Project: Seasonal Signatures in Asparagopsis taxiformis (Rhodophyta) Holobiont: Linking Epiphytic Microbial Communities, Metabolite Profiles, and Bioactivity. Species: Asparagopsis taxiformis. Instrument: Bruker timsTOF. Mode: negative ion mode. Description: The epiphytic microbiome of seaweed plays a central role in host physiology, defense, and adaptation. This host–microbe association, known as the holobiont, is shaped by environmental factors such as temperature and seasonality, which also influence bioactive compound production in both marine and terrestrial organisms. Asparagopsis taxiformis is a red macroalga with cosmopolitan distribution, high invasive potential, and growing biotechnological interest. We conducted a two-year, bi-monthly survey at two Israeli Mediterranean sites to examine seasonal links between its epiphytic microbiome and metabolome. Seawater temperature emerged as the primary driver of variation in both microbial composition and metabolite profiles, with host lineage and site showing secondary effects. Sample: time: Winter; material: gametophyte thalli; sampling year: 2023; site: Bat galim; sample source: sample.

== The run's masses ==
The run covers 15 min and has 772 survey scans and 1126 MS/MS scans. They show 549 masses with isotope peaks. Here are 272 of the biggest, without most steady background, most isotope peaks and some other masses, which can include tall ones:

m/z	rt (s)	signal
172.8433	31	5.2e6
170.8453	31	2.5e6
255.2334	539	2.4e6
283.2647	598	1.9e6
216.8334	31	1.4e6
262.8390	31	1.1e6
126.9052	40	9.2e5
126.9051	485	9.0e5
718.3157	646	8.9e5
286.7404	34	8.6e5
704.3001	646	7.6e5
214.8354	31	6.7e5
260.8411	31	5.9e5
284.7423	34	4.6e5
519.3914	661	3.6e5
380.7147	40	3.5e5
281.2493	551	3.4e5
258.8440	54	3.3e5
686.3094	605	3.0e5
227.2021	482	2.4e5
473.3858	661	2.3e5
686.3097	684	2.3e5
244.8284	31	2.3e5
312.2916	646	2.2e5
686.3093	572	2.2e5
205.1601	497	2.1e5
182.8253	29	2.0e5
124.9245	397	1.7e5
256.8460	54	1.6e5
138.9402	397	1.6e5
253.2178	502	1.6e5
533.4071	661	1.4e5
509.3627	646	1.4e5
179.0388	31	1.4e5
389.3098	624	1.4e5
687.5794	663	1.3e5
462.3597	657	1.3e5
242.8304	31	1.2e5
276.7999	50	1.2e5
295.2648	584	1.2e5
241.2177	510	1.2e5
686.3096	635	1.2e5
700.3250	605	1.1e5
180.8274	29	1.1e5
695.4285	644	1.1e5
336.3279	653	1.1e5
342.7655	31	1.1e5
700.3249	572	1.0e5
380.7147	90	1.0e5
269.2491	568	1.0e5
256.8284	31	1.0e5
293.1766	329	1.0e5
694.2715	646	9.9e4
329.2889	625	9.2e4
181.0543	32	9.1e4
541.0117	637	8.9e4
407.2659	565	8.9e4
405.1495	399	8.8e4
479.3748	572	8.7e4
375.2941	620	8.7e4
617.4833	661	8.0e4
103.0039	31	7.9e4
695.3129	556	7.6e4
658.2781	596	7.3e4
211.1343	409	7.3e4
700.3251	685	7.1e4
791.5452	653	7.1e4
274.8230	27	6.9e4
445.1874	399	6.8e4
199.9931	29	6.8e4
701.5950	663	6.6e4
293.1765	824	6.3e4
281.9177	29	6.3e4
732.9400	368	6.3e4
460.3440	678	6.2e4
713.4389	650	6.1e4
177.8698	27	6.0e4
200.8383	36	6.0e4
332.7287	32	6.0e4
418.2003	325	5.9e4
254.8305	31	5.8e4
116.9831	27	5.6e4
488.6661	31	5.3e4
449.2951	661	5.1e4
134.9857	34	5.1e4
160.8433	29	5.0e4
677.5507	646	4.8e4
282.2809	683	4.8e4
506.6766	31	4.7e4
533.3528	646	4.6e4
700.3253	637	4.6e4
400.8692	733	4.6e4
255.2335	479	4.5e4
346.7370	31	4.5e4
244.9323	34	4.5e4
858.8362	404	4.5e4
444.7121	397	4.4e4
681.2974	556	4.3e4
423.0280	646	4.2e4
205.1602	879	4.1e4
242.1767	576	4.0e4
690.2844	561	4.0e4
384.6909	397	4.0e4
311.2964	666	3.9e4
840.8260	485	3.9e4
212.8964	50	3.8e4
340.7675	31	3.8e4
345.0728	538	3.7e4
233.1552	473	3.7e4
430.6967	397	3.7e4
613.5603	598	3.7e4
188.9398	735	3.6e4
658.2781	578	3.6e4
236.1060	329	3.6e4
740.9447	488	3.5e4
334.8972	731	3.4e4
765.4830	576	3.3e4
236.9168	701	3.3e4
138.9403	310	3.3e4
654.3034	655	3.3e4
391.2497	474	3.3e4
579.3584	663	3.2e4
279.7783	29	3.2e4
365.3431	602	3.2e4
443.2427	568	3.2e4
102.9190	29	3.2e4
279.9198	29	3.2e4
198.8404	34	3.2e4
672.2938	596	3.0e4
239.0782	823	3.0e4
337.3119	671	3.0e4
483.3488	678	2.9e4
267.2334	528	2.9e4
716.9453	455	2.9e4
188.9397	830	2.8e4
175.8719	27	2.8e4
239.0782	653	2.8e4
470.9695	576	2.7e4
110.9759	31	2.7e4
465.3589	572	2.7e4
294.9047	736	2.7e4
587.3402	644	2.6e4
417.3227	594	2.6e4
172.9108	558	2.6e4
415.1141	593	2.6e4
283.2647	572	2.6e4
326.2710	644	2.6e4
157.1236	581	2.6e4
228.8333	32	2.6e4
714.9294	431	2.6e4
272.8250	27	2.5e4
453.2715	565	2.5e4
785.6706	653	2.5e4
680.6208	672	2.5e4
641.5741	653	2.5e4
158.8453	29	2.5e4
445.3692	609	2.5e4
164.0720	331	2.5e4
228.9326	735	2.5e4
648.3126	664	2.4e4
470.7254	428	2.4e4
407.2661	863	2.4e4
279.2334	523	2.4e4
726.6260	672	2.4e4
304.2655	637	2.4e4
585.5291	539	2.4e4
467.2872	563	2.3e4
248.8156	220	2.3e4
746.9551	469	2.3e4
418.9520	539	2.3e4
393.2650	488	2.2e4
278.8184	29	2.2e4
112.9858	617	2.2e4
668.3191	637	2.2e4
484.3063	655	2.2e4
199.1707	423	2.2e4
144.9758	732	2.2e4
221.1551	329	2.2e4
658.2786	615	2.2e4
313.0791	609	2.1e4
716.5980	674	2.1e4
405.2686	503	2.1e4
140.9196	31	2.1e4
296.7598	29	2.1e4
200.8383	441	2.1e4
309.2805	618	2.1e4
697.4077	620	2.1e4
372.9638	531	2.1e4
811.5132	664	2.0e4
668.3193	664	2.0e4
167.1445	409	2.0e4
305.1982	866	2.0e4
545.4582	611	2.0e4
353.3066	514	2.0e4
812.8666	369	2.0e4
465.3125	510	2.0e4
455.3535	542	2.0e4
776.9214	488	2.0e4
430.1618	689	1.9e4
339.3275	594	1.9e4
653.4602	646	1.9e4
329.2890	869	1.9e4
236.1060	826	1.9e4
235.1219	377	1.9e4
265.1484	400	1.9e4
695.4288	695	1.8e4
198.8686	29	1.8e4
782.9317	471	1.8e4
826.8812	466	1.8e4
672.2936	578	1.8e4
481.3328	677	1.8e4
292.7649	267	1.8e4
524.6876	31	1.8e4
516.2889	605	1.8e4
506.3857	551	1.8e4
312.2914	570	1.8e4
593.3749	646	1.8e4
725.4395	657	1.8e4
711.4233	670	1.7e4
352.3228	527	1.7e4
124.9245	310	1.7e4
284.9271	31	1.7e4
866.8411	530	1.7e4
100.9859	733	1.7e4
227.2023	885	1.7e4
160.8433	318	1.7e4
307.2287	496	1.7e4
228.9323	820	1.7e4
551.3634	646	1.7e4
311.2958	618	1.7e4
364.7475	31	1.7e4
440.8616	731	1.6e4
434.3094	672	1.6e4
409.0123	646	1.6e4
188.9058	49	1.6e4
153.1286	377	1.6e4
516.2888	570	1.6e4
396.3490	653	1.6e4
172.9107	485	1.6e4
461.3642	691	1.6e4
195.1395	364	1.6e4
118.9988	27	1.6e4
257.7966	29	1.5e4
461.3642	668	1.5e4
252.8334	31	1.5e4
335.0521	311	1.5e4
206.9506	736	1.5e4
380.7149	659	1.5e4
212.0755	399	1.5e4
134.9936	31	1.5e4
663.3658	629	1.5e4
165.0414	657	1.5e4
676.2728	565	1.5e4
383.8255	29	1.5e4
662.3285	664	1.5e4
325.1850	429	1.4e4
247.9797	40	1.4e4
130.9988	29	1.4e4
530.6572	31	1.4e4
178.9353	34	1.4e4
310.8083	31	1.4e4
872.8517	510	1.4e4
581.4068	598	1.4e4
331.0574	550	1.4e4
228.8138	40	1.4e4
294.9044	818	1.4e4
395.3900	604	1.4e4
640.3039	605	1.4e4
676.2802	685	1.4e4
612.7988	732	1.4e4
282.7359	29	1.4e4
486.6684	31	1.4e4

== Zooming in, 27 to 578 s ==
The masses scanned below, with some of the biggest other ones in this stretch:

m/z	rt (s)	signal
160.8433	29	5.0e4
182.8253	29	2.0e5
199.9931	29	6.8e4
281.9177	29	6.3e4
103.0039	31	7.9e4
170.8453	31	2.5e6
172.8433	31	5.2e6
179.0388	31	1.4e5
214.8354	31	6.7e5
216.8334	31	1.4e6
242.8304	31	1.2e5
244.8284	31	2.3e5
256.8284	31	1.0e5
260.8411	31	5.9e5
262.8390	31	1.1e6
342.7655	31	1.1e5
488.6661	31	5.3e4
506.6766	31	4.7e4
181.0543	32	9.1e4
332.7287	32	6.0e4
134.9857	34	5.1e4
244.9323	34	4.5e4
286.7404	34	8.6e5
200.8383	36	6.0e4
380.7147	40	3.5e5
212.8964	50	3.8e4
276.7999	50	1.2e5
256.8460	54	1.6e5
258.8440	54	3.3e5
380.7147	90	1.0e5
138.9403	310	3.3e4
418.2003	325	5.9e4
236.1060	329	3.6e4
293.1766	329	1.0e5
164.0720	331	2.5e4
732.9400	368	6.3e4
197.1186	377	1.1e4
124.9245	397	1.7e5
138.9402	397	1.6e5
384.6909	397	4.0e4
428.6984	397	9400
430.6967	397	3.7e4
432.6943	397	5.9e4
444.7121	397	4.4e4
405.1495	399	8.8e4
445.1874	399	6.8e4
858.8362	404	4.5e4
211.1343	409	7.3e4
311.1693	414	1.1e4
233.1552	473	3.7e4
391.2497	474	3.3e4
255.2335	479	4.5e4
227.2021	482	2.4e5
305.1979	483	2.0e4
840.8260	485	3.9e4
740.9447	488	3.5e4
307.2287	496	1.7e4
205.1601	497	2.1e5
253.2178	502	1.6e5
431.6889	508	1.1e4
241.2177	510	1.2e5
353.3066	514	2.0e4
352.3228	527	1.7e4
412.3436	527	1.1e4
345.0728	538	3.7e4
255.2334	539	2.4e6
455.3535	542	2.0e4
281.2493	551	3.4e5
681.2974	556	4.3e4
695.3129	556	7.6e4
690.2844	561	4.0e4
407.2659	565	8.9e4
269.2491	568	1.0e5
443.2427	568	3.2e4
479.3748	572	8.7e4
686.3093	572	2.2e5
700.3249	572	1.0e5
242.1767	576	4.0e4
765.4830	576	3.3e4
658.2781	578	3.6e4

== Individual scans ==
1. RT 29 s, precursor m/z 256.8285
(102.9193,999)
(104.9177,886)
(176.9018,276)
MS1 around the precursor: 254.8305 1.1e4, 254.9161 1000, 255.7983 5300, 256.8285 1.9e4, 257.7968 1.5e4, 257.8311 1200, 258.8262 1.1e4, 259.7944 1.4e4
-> Likely inorganic or metal-containing ion. This scan alone may not settle the call.

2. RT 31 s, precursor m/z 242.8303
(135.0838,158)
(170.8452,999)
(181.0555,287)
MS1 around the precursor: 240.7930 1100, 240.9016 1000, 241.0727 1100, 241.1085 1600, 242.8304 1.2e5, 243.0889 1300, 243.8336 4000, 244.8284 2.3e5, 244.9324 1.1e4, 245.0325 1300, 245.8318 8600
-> Tentative composition C3HBr2O3-. This scan alone may not settle the call.
Peak formulas, by exact mass:
  170.8452 CHBr2- loss of C2O3
Structure candidates for C3H2Br2O3 [M-H]-, most likely first:
  3,3-dibromo-2-oxopropanoic acid, O=C(O)C(=O)C(Br)Br: 0.18
  something else: 0.82

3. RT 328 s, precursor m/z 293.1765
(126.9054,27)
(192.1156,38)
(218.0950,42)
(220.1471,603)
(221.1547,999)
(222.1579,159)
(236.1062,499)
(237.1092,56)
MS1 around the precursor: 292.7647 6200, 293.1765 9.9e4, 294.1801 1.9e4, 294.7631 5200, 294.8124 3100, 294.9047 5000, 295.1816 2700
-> Ion formula C17H25O4-; adduct and structure open.
Peak formulas, by exact mass:
  236.1062 C13H16O4-•
  221.1547 C14H21O2- loss of C3H4O2
  220.1471 C14H20O2-•

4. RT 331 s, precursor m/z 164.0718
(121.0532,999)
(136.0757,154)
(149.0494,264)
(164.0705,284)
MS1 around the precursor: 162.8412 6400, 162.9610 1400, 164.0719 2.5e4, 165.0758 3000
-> C9H10NO2-; most likely C9H11NO2 as [M-H]-. No structure assigned.
Peak formulas, by exact mass:
  164.0705 C9H10NO2- precursor
  121.0532 C7H7NO-•

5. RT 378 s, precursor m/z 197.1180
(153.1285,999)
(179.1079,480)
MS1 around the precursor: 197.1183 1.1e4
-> C11H17O3-; most likely C11H18O3 as [M-H]-. No structure assigned.
Peak formulas, by exact mass:
  179.1079 C11H15O2- loss of H2O
  153.1285 C10H17O- loss of CO2

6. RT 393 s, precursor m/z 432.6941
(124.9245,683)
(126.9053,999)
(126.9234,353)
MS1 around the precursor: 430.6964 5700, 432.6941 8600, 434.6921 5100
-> Likely inorganic or metal-containing ion. This scan alone may not settle the call.

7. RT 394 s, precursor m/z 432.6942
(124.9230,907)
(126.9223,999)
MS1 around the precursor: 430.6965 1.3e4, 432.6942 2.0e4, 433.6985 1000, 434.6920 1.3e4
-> Likely inorganic or metal-containing ion. This scan alone may not settle the call.

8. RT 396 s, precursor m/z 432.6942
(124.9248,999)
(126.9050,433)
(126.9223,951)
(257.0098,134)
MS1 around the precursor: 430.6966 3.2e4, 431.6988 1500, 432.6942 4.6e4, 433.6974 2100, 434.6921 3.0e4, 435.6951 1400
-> Likely inorganic or metal-containing ion. This scan alone may not settle the call.

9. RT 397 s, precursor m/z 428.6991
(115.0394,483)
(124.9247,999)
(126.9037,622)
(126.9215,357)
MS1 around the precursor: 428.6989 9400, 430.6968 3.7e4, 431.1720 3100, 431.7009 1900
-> Likely inorganic or metal-containing ion.

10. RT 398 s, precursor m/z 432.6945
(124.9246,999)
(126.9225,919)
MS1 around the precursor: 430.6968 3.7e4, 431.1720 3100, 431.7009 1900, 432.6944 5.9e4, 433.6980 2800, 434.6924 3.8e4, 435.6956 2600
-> Likely inorganic or metal-containing ion. This scan alone may not settle the call.

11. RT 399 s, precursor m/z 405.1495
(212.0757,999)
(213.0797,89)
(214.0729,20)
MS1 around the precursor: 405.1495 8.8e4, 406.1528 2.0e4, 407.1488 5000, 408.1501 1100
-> Formula candidates: C20H25N2O5S-, score 0.66. If right, neutral C20H26N2O5S, [M-H]-.

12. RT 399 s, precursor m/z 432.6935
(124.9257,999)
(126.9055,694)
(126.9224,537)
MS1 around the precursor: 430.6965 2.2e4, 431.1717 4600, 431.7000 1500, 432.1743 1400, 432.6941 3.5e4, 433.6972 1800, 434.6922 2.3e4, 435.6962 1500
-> Likely inorganic or metal-containing ion. This scan alone may not settle the call.

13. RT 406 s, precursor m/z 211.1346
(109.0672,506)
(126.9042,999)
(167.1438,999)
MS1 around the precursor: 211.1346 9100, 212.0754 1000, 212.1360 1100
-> C12H19O3-; most likely C12H20O3 as [M-H]-. No structure assigned.

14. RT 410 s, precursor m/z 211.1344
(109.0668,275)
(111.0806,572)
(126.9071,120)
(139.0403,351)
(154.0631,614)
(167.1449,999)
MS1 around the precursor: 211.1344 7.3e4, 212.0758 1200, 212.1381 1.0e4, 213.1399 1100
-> C12H19O3-; most likely C12H20O3 as [M-H]-. No structure assigned.
Peak formulas, by exact mass:
  167.1449 C11H19O- loss of CO2
  154.0631 C8H10O3-•
  139.0403 C7H7O3- loss of C5H12
  111.0806 C7H11O-
  109.0668 C7H9O-
Structure candidates for C12H20O3 [M-H]-, most likely first:
  2-tert-butyl-5,5-dimethyl-4-oxohex-2-enoic acid, CC(C)(C)C(=O)C=C(C(=O)O)C(C)(C)C: 0.06
  3,3-bis(2-methylpropyl)oxolane-2,5-dione, CC(C)CC1(CC(C)C)CC(=O)OC1=O: 0.06
  3,5-ditert-butyl-5-hydroxyfuran-2-one, CC(C)(C)C1=CC(O)(C(C)(C)C)OC1=O: 0.06
  3,4-ditert-butyloxolane-2,5-dione, CC(C)(C)C1C(=O)OC(=O)C1C(C)(C)C: 0.03
  something else: 0.79

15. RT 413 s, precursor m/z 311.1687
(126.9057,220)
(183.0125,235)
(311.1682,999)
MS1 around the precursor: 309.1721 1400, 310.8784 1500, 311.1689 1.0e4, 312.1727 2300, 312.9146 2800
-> C17H27O3S-; most likely C17H28O3S as [M-H]-. No structure assigned. Class: Benzene and substituted derivatives.
Peak formulas, by exact mass:
  311.1682 C17H27O3S- precursor
  183.0125 C8H7O3S-
Structure candidates for C17H28O3S [M-H]-, most likely first:
  C11-LAS, CCCCCCC(CCCC)c1ccc(S(=O)(=O)O)cc1: 0.22
  something else: 0.78

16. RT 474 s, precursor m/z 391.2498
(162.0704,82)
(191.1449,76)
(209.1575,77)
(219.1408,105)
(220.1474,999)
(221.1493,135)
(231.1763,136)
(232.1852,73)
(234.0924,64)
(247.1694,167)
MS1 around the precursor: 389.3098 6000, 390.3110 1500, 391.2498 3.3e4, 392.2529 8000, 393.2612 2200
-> Tentative composition C23H35O5-.
Peak formulas, by exact mass:
  247.1694 C16H23O2-
  231.1763 C16H23O-
  220.1474 C14H20O2-•
  191.1449 C13H19O-

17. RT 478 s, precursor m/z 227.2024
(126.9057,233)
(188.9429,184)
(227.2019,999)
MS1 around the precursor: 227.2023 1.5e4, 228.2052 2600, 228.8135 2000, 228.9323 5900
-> Tentative composition C14H27O2-.

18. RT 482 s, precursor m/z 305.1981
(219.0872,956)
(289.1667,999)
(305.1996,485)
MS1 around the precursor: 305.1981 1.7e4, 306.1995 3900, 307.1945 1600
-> Tentative composition C15H29O6-. This scan alone may not settle the call.
Peak formulas, by exact mass:
  305.1996 C15H29O6- precursor
  289.1667 C14H25O6- loss of CH4
  219.0872 C9H15O6- loss of C6H14

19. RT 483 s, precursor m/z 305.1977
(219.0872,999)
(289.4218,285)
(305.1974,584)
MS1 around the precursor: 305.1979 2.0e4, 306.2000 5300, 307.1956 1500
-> Tentative composition C15H29O6-. This scan alone may not settle the call.
Peak formulas, by exact mass:
  305.1974 C15H29O6- precursor
  219.0872 C9H15O6- loss of C6H14

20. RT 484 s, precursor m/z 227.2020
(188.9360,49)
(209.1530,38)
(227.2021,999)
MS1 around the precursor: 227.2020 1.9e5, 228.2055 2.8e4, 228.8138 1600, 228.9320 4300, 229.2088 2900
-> Ion formula C14H27O2-; adduct and structure open. This scan alone may not settle the call.

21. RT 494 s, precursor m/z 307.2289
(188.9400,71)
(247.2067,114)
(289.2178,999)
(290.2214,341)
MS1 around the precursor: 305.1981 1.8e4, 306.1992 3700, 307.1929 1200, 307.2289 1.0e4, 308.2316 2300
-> Ion formula C19H31O3-; adduct and structure open.
Peak formulas, by exact mass:
  289.2178 C19H29O2- loss of H2O
  247.2067 C17H27O- loss of C2H4O2

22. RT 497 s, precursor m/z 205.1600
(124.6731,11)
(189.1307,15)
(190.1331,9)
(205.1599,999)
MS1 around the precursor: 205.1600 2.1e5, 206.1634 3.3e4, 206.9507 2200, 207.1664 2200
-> Ion formula C14H21O-; adduct and structure open. This scan alone may not settle the call.

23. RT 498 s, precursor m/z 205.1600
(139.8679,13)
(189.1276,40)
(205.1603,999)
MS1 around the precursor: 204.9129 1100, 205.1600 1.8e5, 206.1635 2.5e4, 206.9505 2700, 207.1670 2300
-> C14H21O-; most likely C14H22O as [M-H]-. No structure assigned. This scan alone may not settle the call.
Peak formulas, by exact mass:
  205.1603 C14H21O- precursor
  189.1276 C13H17O- loss of CH4
Structure candidates for C14H22O [M-H]-, most likely first:
  2,6-Di-tert-butylphenol, CC(C)(C)c1cccc(C(C)(C)C)c1O: 0.26
  2,4-di-tert-Butylphenol, CC(C)(C)c1ccc(O)c(C(C)(C)C)c1: 0.08
  2,5-Di-tert-butylphenol, CC(C)(C)c1ccc(C(C)(C)C)c(O)c1: 0.05
  something else: 0.61

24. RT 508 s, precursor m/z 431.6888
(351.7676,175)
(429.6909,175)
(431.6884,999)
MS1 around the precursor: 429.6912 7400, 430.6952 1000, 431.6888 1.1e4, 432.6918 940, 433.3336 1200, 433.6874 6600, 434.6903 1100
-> Likely inorganic or metal-containing ion. This scan alone may not settle the call.

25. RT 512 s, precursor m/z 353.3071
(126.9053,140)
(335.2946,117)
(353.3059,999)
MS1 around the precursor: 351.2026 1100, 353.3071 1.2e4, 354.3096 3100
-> Ion formula C22H41O3-; adduct and structure open.

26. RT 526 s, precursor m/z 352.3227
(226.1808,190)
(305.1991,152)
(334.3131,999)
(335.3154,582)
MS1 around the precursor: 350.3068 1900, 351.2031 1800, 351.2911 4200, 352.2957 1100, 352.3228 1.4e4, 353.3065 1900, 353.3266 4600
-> C22H42NO2-; most likely C22H43NO2 as [M-H]-. No structure assigned.
Peak formulas, by exact mass:
  334.3131 C22H40NO- loss of H2O
  226.1808 C13H24NO2-

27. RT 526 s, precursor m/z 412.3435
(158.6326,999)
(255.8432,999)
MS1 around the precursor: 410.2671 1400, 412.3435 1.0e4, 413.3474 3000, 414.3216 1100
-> Ion formula C24H46NO4-; adduct and structure open. This ion alone may not settle the call. Much of the strong signal is not assigned to this ion.

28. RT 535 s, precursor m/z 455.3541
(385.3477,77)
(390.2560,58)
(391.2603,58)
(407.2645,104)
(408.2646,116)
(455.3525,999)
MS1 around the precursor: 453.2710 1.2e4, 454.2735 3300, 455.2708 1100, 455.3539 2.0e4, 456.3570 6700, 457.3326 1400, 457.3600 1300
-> Tentative composition C30H47O3-.

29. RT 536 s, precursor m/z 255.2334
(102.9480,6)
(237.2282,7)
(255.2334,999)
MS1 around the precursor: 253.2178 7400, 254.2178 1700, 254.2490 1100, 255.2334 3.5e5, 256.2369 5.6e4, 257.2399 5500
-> Ion formula C16H31O2-; adduct and structure open. This scan alone may not settle the call.

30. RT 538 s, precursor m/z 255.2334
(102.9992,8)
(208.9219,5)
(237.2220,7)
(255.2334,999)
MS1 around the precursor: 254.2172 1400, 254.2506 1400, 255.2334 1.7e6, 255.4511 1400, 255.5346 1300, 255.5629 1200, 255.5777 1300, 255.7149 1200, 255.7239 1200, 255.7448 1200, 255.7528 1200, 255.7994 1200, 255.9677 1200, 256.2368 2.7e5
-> Tentative composition C16H31O2-.

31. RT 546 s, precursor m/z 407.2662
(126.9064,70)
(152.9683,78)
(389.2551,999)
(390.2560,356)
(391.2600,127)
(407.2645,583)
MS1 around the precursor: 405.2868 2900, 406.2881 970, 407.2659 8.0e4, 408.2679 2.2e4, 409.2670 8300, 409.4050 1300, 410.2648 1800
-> Ion formula C20H39O8-; adduct and structure open. This scan alone may not settle the call.
Peak formulas, by exact mass:
  407.2645 C20H39O8- precursor
  389.2551 C20H37O7- loss of H2O

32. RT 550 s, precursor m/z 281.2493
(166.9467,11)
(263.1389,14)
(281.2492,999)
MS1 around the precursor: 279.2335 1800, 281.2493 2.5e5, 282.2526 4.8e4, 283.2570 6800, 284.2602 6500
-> Ion formula C18H33O2-; adduct and structure open. This scan alone may not settle the call.

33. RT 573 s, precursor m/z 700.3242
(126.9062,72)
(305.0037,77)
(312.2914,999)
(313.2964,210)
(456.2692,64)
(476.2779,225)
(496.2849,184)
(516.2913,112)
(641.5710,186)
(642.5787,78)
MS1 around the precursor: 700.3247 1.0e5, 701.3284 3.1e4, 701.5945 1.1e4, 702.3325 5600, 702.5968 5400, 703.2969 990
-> No annotation.

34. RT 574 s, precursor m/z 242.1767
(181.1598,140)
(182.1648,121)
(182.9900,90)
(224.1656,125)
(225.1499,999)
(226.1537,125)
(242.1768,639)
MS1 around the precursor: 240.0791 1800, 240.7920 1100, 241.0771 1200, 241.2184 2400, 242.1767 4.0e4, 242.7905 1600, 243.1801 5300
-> C13H24NO3-; most likely C13H25NO3 as [M-H]-. No structure assigned.
Peak formulas, by exact mass:
  242.1768 C13H24NO3- precursor
  225.1499 C13H21O3- loss of NH3
  224.1656 C13H22NO2- loss of H2O
  181.1598 C12H21O- loss of CH3NO2
Structure candidates for C13H25NO3 [M-H]-, most likely first:
  13-amino-13-oxotridecanoic acid, NC(=O)CCCCCCCCCCCC(=O)O (in silico): 0.17
  something else: 0.83

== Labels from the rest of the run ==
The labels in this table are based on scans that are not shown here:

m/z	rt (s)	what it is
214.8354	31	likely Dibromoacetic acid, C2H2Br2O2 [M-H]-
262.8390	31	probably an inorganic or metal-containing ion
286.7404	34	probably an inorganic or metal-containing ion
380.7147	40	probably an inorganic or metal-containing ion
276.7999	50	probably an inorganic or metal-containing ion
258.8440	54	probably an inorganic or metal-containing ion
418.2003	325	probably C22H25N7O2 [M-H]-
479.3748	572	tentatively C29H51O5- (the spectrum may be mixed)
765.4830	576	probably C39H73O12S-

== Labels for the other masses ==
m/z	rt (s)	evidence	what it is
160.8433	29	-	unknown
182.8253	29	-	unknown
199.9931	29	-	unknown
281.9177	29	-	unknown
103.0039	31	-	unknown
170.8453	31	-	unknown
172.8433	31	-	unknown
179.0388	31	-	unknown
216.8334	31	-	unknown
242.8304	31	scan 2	tentatively C3HBr2O3-
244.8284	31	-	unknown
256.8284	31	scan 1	probably an inorganic or metal-containing ion
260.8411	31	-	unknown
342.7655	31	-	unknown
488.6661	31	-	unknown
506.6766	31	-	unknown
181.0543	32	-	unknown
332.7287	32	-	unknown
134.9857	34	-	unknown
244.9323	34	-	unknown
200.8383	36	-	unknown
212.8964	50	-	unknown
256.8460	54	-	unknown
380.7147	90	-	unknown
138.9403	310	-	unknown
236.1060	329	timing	probably an in-source fragment of the molecule that gives 293.1766 (C17H25O4-)
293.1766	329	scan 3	C17H25O4-
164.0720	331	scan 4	probably C9H11NO2 [M-H]-
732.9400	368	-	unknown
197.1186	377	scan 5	probably C11H18O3 [M-H]-
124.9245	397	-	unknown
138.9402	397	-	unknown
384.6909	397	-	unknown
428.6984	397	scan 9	probably an inorganic or metal-containing ion
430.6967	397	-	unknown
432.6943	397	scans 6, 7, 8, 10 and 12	probably an inorganic or metal-containing ion
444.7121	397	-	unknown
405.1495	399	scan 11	unknown
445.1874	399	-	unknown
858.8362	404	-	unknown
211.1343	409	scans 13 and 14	probably C12H20O3 [M-H]-
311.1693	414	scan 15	probably C17H28O3S [M-H]-
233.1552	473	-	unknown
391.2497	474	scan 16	tentatively C23H35O5-
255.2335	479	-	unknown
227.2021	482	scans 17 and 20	tentatively C14H27O2-
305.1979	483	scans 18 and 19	tentatively C15H29O6-
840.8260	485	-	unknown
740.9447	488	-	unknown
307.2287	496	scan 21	C19H31O3-
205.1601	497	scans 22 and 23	probably C14H22O [M-H]-
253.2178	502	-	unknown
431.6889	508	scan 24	probably an inorganic or metal-containing ion
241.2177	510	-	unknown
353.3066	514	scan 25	probably C22H41O3-
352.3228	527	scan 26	probably C22H43NO2 [M-H]-
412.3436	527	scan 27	probably C24H46NO4- (the spectrum may be mixed)
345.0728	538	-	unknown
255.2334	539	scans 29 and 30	probably C16H31O2-
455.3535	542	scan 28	tentatively C30H47O3-
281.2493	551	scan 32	probably C18H33O2-
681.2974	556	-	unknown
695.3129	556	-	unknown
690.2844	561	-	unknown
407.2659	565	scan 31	probably C20H39O8-
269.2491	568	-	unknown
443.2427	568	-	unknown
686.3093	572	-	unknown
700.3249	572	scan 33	unknown
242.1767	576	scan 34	probably C13H25NO3 [M-H]-
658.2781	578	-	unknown